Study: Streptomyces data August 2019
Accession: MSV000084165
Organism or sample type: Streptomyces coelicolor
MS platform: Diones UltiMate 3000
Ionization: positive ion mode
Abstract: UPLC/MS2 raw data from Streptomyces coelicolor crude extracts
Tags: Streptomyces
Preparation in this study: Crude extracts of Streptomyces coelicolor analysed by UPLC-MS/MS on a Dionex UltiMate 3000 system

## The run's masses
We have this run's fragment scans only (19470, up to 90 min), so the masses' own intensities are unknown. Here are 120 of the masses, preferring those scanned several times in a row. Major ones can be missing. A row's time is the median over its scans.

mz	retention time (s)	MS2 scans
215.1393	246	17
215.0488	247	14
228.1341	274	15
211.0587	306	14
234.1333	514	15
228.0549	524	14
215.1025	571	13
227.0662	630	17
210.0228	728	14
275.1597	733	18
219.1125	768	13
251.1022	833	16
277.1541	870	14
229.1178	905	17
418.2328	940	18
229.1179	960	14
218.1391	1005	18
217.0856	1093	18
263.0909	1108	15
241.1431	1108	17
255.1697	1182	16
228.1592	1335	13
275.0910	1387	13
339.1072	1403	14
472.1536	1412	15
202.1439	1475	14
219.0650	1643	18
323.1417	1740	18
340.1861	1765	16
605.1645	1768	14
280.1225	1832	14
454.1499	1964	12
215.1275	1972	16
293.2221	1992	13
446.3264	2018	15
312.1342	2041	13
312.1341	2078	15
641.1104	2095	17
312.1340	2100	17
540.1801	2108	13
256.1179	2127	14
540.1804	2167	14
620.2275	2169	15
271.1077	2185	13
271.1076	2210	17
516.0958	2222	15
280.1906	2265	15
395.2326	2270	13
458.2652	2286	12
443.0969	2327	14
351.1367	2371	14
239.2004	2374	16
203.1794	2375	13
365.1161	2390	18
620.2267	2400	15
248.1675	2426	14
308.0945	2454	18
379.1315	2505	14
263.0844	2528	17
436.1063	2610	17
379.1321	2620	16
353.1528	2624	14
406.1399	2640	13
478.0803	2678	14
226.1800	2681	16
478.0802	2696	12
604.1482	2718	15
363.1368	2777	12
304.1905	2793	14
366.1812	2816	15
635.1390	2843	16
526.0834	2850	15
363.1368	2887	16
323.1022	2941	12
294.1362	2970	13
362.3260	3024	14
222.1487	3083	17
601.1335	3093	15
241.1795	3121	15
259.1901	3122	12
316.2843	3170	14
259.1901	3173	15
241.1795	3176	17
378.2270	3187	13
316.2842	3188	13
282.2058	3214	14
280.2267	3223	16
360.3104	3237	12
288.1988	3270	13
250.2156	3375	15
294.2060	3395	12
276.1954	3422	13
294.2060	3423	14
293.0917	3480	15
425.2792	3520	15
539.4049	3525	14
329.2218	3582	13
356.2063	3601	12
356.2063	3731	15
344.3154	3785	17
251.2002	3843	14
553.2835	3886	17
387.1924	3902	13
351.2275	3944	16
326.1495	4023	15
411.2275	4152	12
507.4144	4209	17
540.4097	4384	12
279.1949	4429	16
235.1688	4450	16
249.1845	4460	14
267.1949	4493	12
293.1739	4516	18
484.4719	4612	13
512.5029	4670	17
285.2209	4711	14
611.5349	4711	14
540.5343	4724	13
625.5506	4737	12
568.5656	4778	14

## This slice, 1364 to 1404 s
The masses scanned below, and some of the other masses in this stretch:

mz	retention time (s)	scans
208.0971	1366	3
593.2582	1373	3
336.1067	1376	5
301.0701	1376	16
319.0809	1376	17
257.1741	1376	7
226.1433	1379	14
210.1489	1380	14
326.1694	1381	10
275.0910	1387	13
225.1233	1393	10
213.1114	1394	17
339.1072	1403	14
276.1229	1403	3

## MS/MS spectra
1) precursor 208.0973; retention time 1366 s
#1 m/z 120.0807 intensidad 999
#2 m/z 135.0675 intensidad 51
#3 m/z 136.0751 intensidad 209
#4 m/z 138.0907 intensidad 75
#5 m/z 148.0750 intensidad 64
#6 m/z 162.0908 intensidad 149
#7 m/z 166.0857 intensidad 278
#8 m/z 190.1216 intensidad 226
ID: Likely N-acetylphenylalanine, CC(=O)NC(Cc1ccccc1)C(=O)O or a close isomer (C11H13NO3, [M+H]+). Estimated probability 0.74.
Peak formulas, by exact mass: 120.0807 = C8H10N+ loss of C3H4O3; 136.0751 = C8H10NO+ loss of C3H4O2; 138.0907 = C8H12NO+ loss of C3H2O2; 148.0750 = C9H10NO+ loss of C2H4O2; 162.0908 = C10H12NO+ loss of CH2O2; 166.0857 = C9H12NO2+ loss of C2H2O
Structure candidates for C11H13NO3 [M+H]+, most likely first: N-acetylphenylalanine, CC(=O)NC(Cc1ccccc1)C(=O)O 45%; not listed 55%

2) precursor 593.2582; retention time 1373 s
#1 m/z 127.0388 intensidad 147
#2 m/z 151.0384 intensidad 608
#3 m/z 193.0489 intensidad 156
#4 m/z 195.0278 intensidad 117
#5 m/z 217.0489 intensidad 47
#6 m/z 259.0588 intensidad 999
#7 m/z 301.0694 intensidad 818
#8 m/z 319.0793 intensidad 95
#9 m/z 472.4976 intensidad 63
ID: Tentative formulas, best first: C30H41O12+ 0.32; C23H46O15P+ 0.12. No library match.

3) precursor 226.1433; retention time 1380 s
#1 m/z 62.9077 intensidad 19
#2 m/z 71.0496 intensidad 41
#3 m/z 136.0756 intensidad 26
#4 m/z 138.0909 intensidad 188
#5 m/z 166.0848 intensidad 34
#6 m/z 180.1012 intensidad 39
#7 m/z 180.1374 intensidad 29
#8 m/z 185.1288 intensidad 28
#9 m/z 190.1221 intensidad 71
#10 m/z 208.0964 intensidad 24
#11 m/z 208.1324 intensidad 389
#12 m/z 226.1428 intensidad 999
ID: Likely formula C12H19NO3 ([M+H]+, ion C12H20NO3+). Estimated probability 0.96.
Peak formulas, by exact mass: 71.0496 = C4H7O+; 136.0756 = C8H10NO+ loss of C4H10O2; 138.0909 = C8H12NO+ loss of C4H8O2; 166.0848 = C9H12NO2+ loss of C3H8O; 180.1012 = C10H14NO2+ loss of C2H6O; 180.1374 = C11H18NO+ loss of CH2O2; 190.1221 = C12H16NO+ loss of 2 H2O; 208.1324 = C12H18NO2+ loss of H2O; 226.1428 = C12H20NO3+ precursor

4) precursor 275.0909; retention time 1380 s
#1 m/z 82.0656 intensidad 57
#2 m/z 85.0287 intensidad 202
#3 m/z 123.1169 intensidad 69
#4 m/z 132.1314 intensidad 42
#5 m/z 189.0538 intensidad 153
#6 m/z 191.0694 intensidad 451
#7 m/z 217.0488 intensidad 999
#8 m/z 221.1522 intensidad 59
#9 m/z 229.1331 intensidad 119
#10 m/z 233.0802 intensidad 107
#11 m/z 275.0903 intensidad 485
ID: Likely formula C15H14O5 ([M+H]+, ion C15H15O5+). Estimated probability 0.85.
Peak formulas, by exact mass: 85.0287 = C4H5O2+; 189.0538 = C11H9O3+ loss of C4H6O2; 191.0694 = C11H11O3+ loss of C4H4O2; 217.0488 = C12H9O4+ loss of C3H6O; 233.0802 = C13H13O4+ loss of C2H2O; 275.0903 = C15H15O5+ precursor
Structure candidates for C15H14O5 [M+H]+, most likely first: CC(=O)CC(=O)c1c(C)cc2cc(O)cc(O)c2c1O 17%; 3,6,9-trihydroxy-3,7-dimethyl-2H-benzo[f]chromen-1-one, Cc1cc(O)cc2c3c(cc(O)c12)OC(C)(O)CC3=O 5%; not listed 78%

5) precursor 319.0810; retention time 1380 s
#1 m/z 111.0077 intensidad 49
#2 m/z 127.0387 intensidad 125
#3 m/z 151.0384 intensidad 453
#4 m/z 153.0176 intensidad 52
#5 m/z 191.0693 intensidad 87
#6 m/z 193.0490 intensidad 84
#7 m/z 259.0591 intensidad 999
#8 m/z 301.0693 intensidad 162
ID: Neutral formula C16H14O7 ([M+H]+); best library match Octoketide 4b, SMILES Cc1cc(O)cc2c1C(=O)CC(O)(Cc1cc(=O)cc(O)o1)O2. Class: Organoheterocyclic compounds / Benzopyrans.
Peak formulas, by exact mass: 111.0077 = C5H3O3+ (*c1cc(=O)cc(O)o1); 127.0387 = C6H7O3+ (*Cc1cc(=O)cc(O)o1); 151.0384 = C8H7O3+; 153.0176 = C7H5O4+; 191.0693 = C11H11O3+; 193.0490 = C10H9O4+ (*C1(O)CC(=O)c2c(C)cc(O)cc2O1); 259.0591 = C14H11O5+ loss of C2H4O2; 301.0693 = C16H13O6+ loss of H2O

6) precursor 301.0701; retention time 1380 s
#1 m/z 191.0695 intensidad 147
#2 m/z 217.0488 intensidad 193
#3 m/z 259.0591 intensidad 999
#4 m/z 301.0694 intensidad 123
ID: Composition C16H13O6+; not identified further. Possibly formed in the source. Estimated probability 1.00.
Peak formulas, by exact mass: 217.0488 = C12H9O4+ loss of C4H4O2; 259.0591 = C14H11O5+ loss of C2H2O; 301.0694 = C16H13O6+ precursor

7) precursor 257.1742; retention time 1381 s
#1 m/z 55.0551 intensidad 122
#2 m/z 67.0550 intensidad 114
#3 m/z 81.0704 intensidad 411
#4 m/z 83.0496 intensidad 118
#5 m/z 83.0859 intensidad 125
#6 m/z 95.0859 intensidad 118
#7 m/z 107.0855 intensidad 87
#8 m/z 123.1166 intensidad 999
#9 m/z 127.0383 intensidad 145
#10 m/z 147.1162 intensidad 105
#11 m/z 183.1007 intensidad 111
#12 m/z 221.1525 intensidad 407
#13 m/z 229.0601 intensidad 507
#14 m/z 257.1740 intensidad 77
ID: Likely formula C14H24O4 ([M+H]+, ion C14H25O4+). Estimated probability 0.95.
Peak formulas, by exact mass: 55.0551 = C4H7+; 67.0550 = C5H7+; 81.0704 = C6H9+; 83.0496 = C5H7O+; 83.0859 = C6H11+; 95.0859 = C7H11+; 107.0855 = C8H11+; 123.1166 = C9H15+; 127.0383 = C6H7O3+; 147.1162 = C11H15+; 183.1007 = C10H15O3+ loss of C4H10O; 221.1525 = C14H21O2+ loss of 2 H2O; 257.1740 = C14H25O4+ precursor

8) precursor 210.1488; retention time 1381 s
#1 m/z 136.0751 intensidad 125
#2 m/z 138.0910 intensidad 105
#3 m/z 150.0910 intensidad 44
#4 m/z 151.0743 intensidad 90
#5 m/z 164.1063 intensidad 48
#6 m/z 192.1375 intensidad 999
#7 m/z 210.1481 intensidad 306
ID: Likely formula C12H19NO2 ([M+H]+, ion C12H20NO2+). Estimated probability 1.00.
Peak formulas, by exact mass: 136.0751 = C8H10NO+ loss of C4H10O; 138.0910 = C8H12NO+ loss of C4H8O; 150.0910 = C9H12NO+ loss of C3H8O; 151.0743 = C9H11O2+ loss of C3H9N; 164.1063 = C10H14NO+ loss of C2H6O; 192.1375 = C12H18NO+ loss of H2O; 210.1481 = C12H20NO2+ precursor

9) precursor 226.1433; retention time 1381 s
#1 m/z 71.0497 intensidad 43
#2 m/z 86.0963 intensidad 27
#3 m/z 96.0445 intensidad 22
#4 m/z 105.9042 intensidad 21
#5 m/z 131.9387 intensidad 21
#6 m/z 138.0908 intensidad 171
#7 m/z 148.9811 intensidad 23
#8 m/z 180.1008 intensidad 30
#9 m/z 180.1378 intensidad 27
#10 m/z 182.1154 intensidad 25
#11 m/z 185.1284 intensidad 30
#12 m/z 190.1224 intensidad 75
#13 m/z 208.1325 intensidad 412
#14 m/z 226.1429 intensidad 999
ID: Likely formula C12H19NO3 ([M+H]+, ion C12H20NO3+). Estimated probability 0.95.
Peak formulas, by exact mass: 71.0497 = C4H7O+; 86.0963 = C5H12N+; 96.0445 = C5H6NO+; 138.0908 = C8H12NO+ loss of C4H8O2; 180.1008 = C10H14NO2+ loss of C2H6O; 180.1378 = C11H18NO+ loss of CH2O2; 190.1224 = C12H16NO+ loss of 2 H2O; 208.1325 = C12H18NO2+ loss of H2O; 226.1429 = C12H20NO3+ precursor

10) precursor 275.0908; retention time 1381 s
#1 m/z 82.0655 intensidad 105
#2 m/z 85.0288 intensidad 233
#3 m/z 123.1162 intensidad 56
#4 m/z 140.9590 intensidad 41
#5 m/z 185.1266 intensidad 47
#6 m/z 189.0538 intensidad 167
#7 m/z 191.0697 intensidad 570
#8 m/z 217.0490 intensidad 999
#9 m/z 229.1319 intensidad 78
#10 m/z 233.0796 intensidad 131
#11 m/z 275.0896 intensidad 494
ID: Likely formula C15H14O5 ([M+H]+, ion C15H15O5+). Estimated probability 0.85.
Peak formulas, by exact mass: 85.0288 = C4H5O2+; 189.0538 = C11H9O3+ loss of C4H6O2; 191.0697 = C11H11O3+ loss of C4H4O2; 217.0490 = C12H9O4+ loss of C3H6O; 233.0796 = C13H13O4+ loss of C2H2O; 275.0896 = C15H15O5+ precursor
Structure candidates for C15H14O5 [M+H]+, most likely first: CC(=O)CC(=O)c1c(C)cc2cc(O)cc(O)c2c1O 17%; 3,6,9-trihydroxy-3,7-dimethyl-2H-benzo[f]chromen-1-one, Cc1cc(O)cc2c3c(cc(O)c12)OC(C)(O)CC3=O 5%; not listed 78%

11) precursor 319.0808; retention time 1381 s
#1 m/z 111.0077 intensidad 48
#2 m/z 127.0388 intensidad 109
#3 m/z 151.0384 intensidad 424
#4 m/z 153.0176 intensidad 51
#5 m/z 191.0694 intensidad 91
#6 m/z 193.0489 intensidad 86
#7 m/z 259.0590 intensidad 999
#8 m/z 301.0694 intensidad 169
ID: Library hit: Octoketide 4b; C16H14O7; [M+H]+; Cc1cc(O)cc2c1C(=O)CC(O)(Cc1cc(=O)cc(O)o1)O2.
Peak formulas, by exact mass: 111.0077 = C5H3O3+ (*c1cc(=O)cc(O)o1); 127.0388 = C6H7O3+ (*Cc1cc(=O)cc(O)o1); 151.0384 = C8H7O3+; 153.0176 = C7H5O4+; 191.0694 = C11H11O3+; 193.0489 = C10H9O4+ (*C1(O)CC(=O)c2c(C)cc(O)cc2O1); 259.0590 = C14H11O5+ loss of C2H4O2; 301.0694 = C16H13O6+ loss of H2O

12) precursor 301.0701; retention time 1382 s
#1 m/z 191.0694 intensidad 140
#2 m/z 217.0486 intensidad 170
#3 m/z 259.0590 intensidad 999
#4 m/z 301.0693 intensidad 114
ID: Composition C16H13O6+; not identified further. Possibly formed in the source. Estimated probability 1.00.
Peak formulas, by exact mass: 217.0486 = C12H9O4+ loss of C4H4O2; 259.0590 = C14H11O5+ loss of C2H2O; 301.0693 = C16H13O6+ precursor

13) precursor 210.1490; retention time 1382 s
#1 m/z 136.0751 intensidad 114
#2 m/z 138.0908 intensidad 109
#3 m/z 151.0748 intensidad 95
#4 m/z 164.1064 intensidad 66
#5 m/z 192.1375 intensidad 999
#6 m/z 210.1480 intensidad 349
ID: Likely formula C12H19NO2 ([M+H]+, ion C12H20NO2+). Estimated probability 1.00.
Peak formulas, by exact mass: 136.0751 = C8H10NO+ loss of C4H10O; 138.0908 = C8H12NO+ loss of C4H8O; 151.0748 = C9H11O2+ loss of C3H9N; 164.1064 = C10H14NO+ loss of C2H6O; 192.1375 = C12H18NO+ loss of H2O; 210.1480 = C12H20NO2+ precursor

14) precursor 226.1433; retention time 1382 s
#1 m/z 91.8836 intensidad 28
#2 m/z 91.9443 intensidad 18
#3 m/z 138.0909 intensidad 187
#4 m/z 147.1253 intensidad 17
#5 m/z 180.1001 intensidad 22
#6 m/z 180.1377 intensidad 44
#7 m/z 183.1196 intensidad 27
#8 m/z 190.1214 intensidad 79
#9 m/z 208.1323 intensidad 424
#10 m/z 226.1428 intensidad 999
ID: Likely formula C12H19NO3 ([M+H]+, ion C12H20NO3+). Estimated probability 0.94.
Peak formulas, by exact mass: 138.0909 = C8H12NO+ loss of C4H8O2; 180.1377 = C11H18NO+ loss of CH2O2; 190.1214 = C12H16NO+ loss of 2 H2O; 208.1323 = C12H18NO2+ loss of H2O; 226.1428 = C12H20NO3+ precursor

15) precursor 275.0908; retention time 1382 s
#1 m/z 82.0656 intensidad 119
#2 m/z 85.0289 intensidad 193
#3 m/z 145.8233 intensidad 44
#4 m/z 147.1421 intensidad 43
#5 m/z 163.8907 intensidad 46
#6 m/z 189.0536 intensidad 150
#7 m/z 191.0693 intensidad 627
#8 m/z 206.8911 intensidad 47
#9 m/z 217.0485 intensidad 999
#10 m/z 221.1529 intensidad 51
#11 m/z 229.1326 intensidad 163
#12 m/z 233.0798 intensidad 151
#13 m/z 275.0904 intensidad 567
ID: Likely formula C15H14O5 ([M+H]+, ion C15H15O5+). Estimated probability 0.85.
Peak formulas, by exact mass: 85.0289 = C4H5O2+; 189.0536 = C11H9O3+ loss of C4H6O2; 191.0693 = C11H11O3+ loss of C4H4O2; 217.0485 = C12H9O4+ loss of C3H6O; 233.0798 = C13H13O4+ loss of C2H2O; 275.0904 = C15H15O5+ precursor
Structure candidates for C15H14O5 [M+H]+, most likely first: CC(=O)CC(=O)c1c(C)cc2cc(O)cc(O)c2c1O 17%; 3,6,9-trihydroxy-3,7-dimethyl-2H-benzo[f]chromen-1-one, Cc1cc(O)cc2c3c(cc(O)c12)OC(C)(O)CC3=O 5%; not listed 78%

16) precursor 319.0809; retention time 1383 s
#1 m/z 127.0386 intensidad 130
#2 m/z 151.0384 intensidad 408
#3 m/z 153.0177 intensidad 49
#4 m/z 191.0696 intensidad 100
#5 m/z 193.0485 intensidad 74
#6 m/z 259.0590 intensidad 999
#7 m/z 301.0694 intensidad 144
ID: Neutral formula C16H14O7 ([M+H]+); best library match Octoketide 4b, SMILES Cc1cc(O)cc2c1C(=O)CC(O)(Cc1cc(=O)cc(O)o1)O2. Belongs to Benzopyrans.
Peak formulas, by exact mass: 127.0386 = C6H7O3+ (*Cc1cc(=O)cc(O)o1); 151.0384 = C8H7O3+; 153.0177 = C7H5O4+; 191.0696 = C11H11O3+; 193.0485 = C10H9O4+ (*C1(O)CC(=O)c2c(C)cc(O)cc2O1); 259.0590 = C14H11O5+ loss of C2H4O2; 301.0694 = C16H13O6+ loss of H2O

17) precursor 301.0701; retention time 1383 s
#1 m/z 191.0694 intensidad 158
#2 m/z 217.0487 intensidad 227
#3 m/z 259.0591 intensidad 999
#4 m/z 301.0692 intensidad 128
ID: Composition C16H13O6+; not identified further. Estimated probability 1.00.
Peak formulas, by exact mass: 217.0487 = C12H9O4+ loss of C4H4O2; 259.0591 = C14H11O5+ loss of C2H2O; 301.0692 = C16H13O6+ precursor

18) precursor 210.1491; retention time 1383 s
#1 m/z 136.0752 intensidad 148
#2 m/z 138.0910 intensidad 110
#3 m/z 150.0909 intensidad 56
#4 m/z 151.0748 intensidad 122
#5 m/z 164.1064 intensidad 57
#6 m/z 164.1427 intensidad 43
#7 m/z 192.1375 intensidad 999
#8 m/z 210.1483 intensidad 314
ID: Likely formula C12H19NO2 ([M+H]+, ion C12H20NO2+). Estimated probability 1.00.
Peak formulas, by exact mass: 136.0752 = C8H10NO+ loss of C4H10O; 138.0910 = C8H12NO+ loss of C4H8O; 150.0909 = C9H12NO+ loss of C3H8O; 151.0748 = C9H11O2+ loss of C3H9N; 164.1064 = C10H14NO+ loss of C2H6O; 164.1427 = C11H18N+ loss of CH2O2; 192.1375 = C12H18NO+ loss of H2O; 210.1483 = C12H20NO2+ precursor

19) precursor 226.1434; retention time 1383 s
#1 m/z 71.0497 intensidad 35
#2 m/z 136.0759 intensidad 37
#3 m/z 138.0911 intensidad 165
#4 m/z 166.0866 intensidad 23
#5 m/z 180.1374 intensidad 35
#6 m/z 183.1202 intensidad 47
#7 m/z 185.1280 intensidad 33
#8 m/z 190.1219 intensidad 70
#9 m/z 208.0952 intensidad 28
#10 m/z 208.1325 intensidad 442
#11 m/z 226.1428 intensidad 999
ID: Likely formula C12H19NO3 ([M+H]+, ion C12H20NO3+). Estimated probability 0.96.
Peak formulas, by exact mass: 71.0497 = C4H7O+; 136.0759 = C8H10NO+ loss of C4H10O2; 138.0911 = C8H12NO+ loss of C4H8O2; 166.0866 = C9H12NO2+ loss of C3H8O; 180.1374 = C11H18NO+ loss of CH2O2; 190.1219 = C12H16NO+ loss of 2 H2O; 208.1325 = C12H18NO2+ loss of H2O; 226.1428 = C12H20NO3+ precursor

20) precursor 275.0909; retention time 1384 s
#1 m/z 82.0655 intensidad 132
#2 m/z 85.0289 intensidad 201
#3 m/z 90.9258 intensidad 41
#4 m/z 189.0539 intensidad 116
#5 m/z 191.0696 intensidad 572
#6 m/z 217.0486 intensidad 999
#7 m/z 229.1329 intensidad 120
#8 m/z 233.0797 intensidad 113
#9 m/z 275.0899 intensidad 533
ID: Likely formula C15H14O5 ([M+H]+, ion C15H15O5+). Estimated probability 0.85.
Peak formulas, by exact mass: 85.0289 = C4H5O2+; 189.0539 = C11H9O3+ loss of C4H6O2; 191.0696 = C11H11O3+ loss of C4H4O2; 217.0486 = C12H9O4+ loss of C3H6O; 233.0797 = C13H13O4+ loss of C2H2O; 275.0899 = C15H15O5+ precursor
Structure candidates for C15H14O5 [M+H]+, most likely first: CC(=O)CC(=O)c1c(C)cc2cc(O)cc(O)c2c1O 17%; 3,6,9-trihydroxy-3,7-dimethyl-2H-benzo[f]chromen-1-one, Cc1cc(O)cc2c3c(cc(O)c12)OC(C)(O)CC3=O 5%; not listed 78%

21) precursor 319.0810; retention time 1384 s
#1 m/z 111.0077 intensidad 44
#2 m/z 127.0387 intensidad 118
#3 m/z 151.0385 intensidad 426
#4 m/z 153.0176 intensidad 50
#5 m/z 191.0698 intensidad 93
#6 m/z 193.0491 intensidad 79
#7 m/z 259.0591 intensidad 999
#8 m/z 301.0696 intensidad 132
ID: Level 2: Octoketide 4b | C16H14O7 | [M+H]+ | Cc1cc(O)cc2c1C(=O)CC(O)(Cc1cc(=O)cc(O)o1)O2.
Peak formulas, by exact mass: 111.0077 = C5H3O3+ (*c1cc(=O)cc(O)o1); 127.0387 = C6H7O3+ (*Cc1cc(=O)cc(O)o1); 151.0385 = C8H7O3+; 153.0176 = C7H5O4+; 191.0698 = C11H11O3+; 193.0491 = C10H9O4+ (*C1(O)CC(=O)c2c(C)cc(O)cc2O1); 259.0591 = C14H11O5+ loss of C2H4O2; 301.0696 = C16H13O6+ loss of H2O

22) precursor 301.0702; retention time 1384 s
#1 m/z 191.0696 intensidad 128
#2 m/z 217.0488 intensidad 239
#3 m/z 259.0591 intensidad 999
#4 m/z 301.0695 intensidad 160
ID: Composition C16H13O6+; not identified further. Estimated probability 1.00.
Peak formulas, by exact mass: 217.0488 = C12H9O4+ loss of C4H4O2; 259.0591 = C14H11O5+ loss of C2H2O; 301.0695 = C16H13O6+ precursor

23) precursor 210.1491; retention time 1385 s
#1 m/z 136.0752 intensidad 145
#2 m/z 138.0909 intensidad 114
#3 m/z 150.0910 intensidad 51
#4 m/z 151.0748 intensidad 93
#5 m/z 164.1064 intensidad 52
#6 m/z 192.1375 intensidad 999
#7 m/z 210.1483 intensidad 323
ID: Likely formula C12H19NO2 ([M+H]+, ion C12H20NO2+). Estimated probability 1.00.
Peak formulas, by exact mass: 136.0752 = C8H10NO+ loss of C4H10O; 138.0909 = C8H12NO+ loss of C4H8O; 150.0910 = C9H12NO+ loss of C3H8O; 151.0748 = C9H11O2+ loss of C3H9N; 164.1064 = C10H14NO+ loss of C2H6O; 192.1375 = C12H18NO+ loss of H2O; 210.1483 = C12H20NO2+ precursor

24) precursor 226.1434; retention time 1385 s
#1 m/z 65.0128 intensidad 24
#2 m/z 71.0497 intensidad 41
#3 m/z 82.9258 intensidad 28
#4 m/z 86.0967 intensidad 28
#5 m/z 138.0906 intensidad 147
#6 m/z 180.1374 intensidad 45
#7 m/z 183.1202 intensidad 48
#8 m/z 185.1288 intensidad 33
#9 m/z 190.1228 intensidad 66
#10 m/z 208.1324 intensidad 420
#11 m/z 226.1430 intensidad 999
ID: Likely formula C12H19NO3 ([M+H]+, ion C12H20NO3+). Estimated probability 0.95.
Peak formulas, by exact mass: 71.0497 = C4H7O+; 86.0967 = C5H12N+; 138.0906 = C8H12NO+ loss of C4H8O2; 180.1374 = C11H18NO+ loss of CH2O2; 190.1228 = C12H16NO+ loss of 2 H2O; 208.1324 = C12H18NO2+ loss of H2O; 226.1430 = C12H20NO3+ precursor

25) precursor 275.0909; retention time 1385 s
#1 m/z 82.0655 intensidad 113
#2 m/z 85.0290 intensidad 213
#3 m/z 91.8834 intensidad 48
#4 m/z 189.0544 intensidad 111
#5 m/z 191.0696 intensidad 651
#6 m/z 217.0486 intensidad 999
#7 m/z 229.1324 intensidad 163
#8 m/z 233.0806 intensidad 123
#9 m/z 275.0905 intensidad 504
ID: Likely formula C15H14O5 ([M+H]+, ion C15H15O5+). Estimated probability 0.85.
Peak formulas, by exact mass: 85.0290 = C4H5O2+; 189.0544 = C11H9O3+ loss of C4H6O2; 191.0696 = C11H11O3+ loss of C4H4O2; 217.0486 = C12H9O4+ loss of C3H6O; 233.0806 = C13H13O4+ loss of C2H2O; 275.0905 = C15H15O5+ precursor
Structure candidates for C15H14O5 [M+H]+, most likely first: CC(=O)CC(=O)c1c(C)cc2cc(O)cc(O)c2c1O 17%; 3,6,9-trihydroxy-3,7-dimethyl-2H-benzo[f]chromen-1-one, Cc1cc(O)cc2c3c(cc(O)c12)OC(C)(O)CC3=O 5%; not listed 78%

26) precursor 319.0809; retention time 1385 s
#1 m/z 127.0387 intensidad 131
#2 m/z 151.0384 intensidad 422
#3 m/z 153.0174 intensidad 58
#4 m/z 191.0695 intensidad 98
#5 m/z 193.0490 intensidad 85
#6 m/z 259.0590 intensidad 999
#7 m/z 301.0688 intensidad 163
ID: [M+H]+ of Octoketide 4b (C16H14O7); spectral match. Cc1cc(O)cc2c1C(=O)CC(O)(Cc1cc(=O)cc(O)o1)O2.
Peak formulas, by exact mass: 127.0387 = C6H7O3+ (*Cc1cc(=O)cc(O)o1); 151.0384 = C8H7O3+; 153.0174 = C7H5O4+; 191.0695 = C11H11O3+; 193.0490 = C10H9O4+ (*C1(O)CC(=O)c2c(C)cc(O)cc2O1); 259.0590 = C14H11O5+ loss of C2H4O2; 301.0688 = C16H13O6+ loss of H2O

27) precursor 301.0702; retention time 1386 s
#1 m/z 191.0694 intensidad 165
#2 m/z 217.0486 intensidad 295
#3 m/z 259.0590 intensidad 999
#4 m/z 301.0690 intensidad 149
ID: Composition C16H13O6+; not identified further. Estimated probability 1.00.
Peak formulas, by exact mass: 217.0486 = C12H9O4+ loss of C4H4O2; 259.0590 = C14H11O5+ loss of C2H2O; 301.0690 = C16H13O6+ precursor

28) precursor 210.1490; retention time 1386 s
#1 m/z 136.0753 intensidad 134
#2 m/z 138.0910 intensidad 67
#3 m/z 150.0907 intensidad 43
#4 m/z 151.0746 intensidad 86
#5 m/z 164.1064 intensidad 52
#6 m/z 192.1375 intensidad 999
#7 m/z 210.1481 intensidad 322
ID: Likely formula C12H19NO2 ([M+H]+, ion C12H20NO2+). Estimated probability 1.00.
Peak formulas, by exact mass: 136.0753 = C8H10NO+ loss of C4H10O; 138.0910 = C8H12NO+ loss of C4H8O; 150.0907 = C9H12NO+ loss of C3H8O; 151.0746 = C9H11O2+ loss of C3H9N; 164.1064 = C10H14NO+ loss of C2H6O; 192.1375 = C12H18NO+ loss of H2O; 210.1481 = C12H20NO2+ precursor

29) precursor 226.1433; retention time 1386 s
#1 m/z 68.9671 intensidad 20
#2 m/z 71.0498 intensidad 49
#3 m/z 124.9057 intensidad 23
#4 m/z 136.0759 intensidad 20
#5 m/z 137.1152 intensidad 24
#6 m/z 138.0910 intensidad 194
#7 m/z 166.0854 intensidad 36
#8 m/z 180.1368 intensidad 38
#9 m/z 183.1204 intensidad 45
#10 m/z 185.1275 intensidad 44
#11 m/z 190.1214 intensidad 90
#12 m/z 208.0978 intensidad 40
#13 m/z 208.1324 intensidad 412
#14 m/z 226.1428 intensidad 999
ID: Likely formula C12H19NO3 ([M+H]+, ion C12H20NO3+). Estimated probability 0.95.
Peak formulas, by exact mass: 71.0498 = C4H7O+; 136.0759 = C8H10NO+ loss of C4H10O2; 138.0910 = C8H12NO+ loss of C4H8O2; 166.0854 = C9H12NO2+ loss of C3H8O; 180.1368 = C11H18NO+ loss of CH2O2; 190.1214 = C12H16NO+ loss of 2 H2O; 208.1324 = C12H18NO2+ loss of H2O; 226.1428 = C12H20NO3+ precursor

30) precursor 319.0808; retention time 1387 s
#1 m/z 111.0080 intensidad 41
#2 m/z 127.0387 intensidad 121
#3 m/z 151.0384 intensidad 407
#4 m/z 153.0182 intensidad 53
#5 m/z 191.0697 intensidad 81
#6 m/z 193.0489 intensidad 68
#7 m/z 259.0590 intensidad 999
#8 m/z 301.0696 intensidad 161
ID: C16H14O7, seen as [M+H]+. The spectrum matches Octoketide 4b, Cc1cc(O)cc2c1C(=O)CC(O)(Cc1cc(=O)cc(O)o1)O2 (MSI level 2). Compound class: Benzopyrans.
Peak formulas, by exact mass: 111.0080 = C5H3O3+ (*c1cc(=O)cc(O)o1); 127.0387 = C6H7O3+ (*Cc1cc(=O)cc(O)o1); 151.0384 = C8H7O3+; 153.0182 = C7H5O4+; 191.0697 = C11H11O3+; 193.0489 = C10H9O4+ (*C1(O)CC(=O)c2c(C)cc(O)cc2O1); 259.0590 = C14H11O5+ loss of C2H4O2; 301.0696 = C16H13O6+ loss of H2O

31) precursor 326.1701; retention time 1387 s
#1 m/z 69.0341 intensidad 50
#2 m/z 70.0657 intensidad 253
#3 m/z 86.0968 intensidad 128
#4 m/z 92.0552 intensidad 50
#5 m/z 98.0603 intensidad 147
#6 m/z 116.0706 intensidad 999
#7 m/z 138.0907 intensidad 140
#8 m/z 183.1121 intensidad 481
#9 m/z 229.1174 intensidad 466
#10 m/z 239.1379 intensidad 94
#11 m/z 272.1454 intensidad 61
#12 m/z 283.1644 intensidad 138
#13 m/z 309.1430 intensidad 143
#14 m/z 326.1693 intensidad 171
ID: Likely formula C15H23N3O5 ([M+H]+, ion C15H24N3O5+). Estimated probability 0.80.
Peak formulas, by exact mass: 69.0341 = C4H5O+; 70.0657 = C4H8N+; 86.0968 = C5H12N+; 98.0603 = C5H8NO+; 116.0706 = C5H10NO2+; 138.0907 = C8H12NO+; 183.1121 = C9H15N2O2+; 229.1174 = C10H17N2O4+ loss of C5H7NO; 239.1379 = C12H19N2O3+ loss of C3H5NO2; 283.1644 = C14H23N2O4+ loss of HNCO; 309.1430 = C15H21N2O5+ loss of NH3; 326.1693 = C15H24N3O5+ precursor

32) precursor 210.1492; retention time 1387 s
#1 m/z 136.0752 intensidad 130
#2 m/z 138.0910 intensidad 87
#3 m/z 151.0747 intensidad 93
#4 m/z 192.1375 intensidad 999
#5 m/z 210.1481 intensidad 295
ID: Likely formula C12H19NO2 ([M+H]+, ion C12H20NO2+). Estimated probability 1.00.
Peak formulas, by exact mass: 136.0752 = C8H10NO+ loss of C4H10O; 138.0910 = C8H12NO+ loss of C4H8O; 151.0747 = C9H11O2+ loss of C3H9N; 192.1375 = C12H18NO+ loss of H2O; 210.1481 = C12H20NO2+ precursor

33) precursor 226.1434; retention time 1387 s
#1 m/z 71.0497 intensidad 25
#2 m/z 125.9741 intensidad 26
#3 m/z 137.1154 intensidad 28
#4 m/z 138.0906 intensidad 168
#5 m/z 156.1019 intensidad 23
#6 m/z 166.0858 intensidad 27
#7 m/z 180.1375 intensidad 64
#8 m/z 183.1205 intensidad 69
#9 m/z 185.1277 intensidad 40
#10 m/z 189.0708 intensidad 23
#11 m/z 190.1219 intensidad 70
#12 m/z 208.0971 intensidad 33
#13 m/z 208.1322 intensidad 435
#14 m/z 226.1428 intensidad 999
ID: Likely formula C12H19NO3 ([M+H]+, ion C12H20NO3+). Estimated probability 0.94.
Peak formulas, by exact mass: 71.0497 = C4H7O+; 138.0906 = C8H12NO+ loss of C4H8O2; 156.1019 = C8H14NO2+ loss of C4H6O; 166.0858 = C9H12NO2+ loss of C3H8O; 180.1375 = C11H18NO+ loss of CH2O2; 190.1219 = C12H16NO+ loss of 2 H2O; 208.1322 = C12H18NO2+ loss of H2O; 226.1428 = C12H20NO3+ precursor

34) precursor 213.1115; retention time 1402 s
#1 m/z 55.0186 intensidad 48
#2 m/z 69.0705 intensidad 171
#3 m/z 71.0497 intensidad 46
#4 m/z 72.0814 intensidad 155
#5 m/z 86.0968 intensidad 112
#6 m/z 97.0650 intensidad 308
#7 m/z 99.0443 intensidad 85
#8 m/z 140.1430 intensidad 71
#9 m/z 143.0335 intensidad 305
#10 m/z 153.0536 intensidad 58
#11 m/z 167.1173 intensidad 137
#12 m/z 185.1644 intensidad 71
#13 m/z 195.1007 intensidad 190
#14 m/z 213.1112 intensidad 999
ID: Neutral losses: H2O to 195.1007. Low-mass fragments fit 99.0443 C5H7O2+, 97.0650 C6H9O+, 72.0814 C4H10N+, 71.0497 C4H7O+, 69.0705 C5H9+, 55.0186 C3H3O+. No formula scored well. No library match.

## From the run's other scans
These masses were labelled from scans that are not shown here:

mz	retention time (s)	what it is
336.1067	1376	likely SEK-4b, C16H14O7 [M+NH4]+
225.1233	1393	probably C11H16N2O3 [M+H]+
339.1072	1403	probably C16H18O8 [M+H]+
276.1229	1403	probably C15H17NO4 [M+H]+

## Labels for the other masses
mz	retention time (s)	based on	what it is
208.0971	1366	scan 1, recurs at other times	likely N-acetylphenylalanine or an isomer, C11H13NO3 [M+H]+ (perhaps background, or a peak's tail)
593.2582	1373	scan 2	unknown
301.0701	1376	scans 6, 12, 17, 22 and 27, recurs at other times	C16H13O6+ (perhaps background, or a peak's tail)
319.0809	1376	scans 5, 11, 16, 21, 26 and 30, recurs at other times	putatively Octoketide 4b, C16H14O7 [M+H]+ (perhaps background, or a peak's tail)
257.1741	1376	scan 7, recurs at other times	probably C14H24O4 [M+H]+ (perhaps background, or a peak's tail)
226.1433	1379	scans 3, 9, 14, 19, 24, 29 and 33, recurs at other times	probably C12H19NO3 [M+H]+ (perhaps background, or a peak's tail)
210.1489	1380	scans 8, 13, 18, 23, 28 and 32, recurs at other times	probably C12H19NO2 [M+H]+ (perhaps background, or a peak's tail)
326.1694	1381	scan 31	probably C15H23N3O5 [M+H]+
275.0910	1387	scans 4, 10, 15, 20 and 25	probably C15H14O5 [M+H]+
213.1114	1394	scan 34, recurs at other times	unknown (perhaps background, or a peak's tail)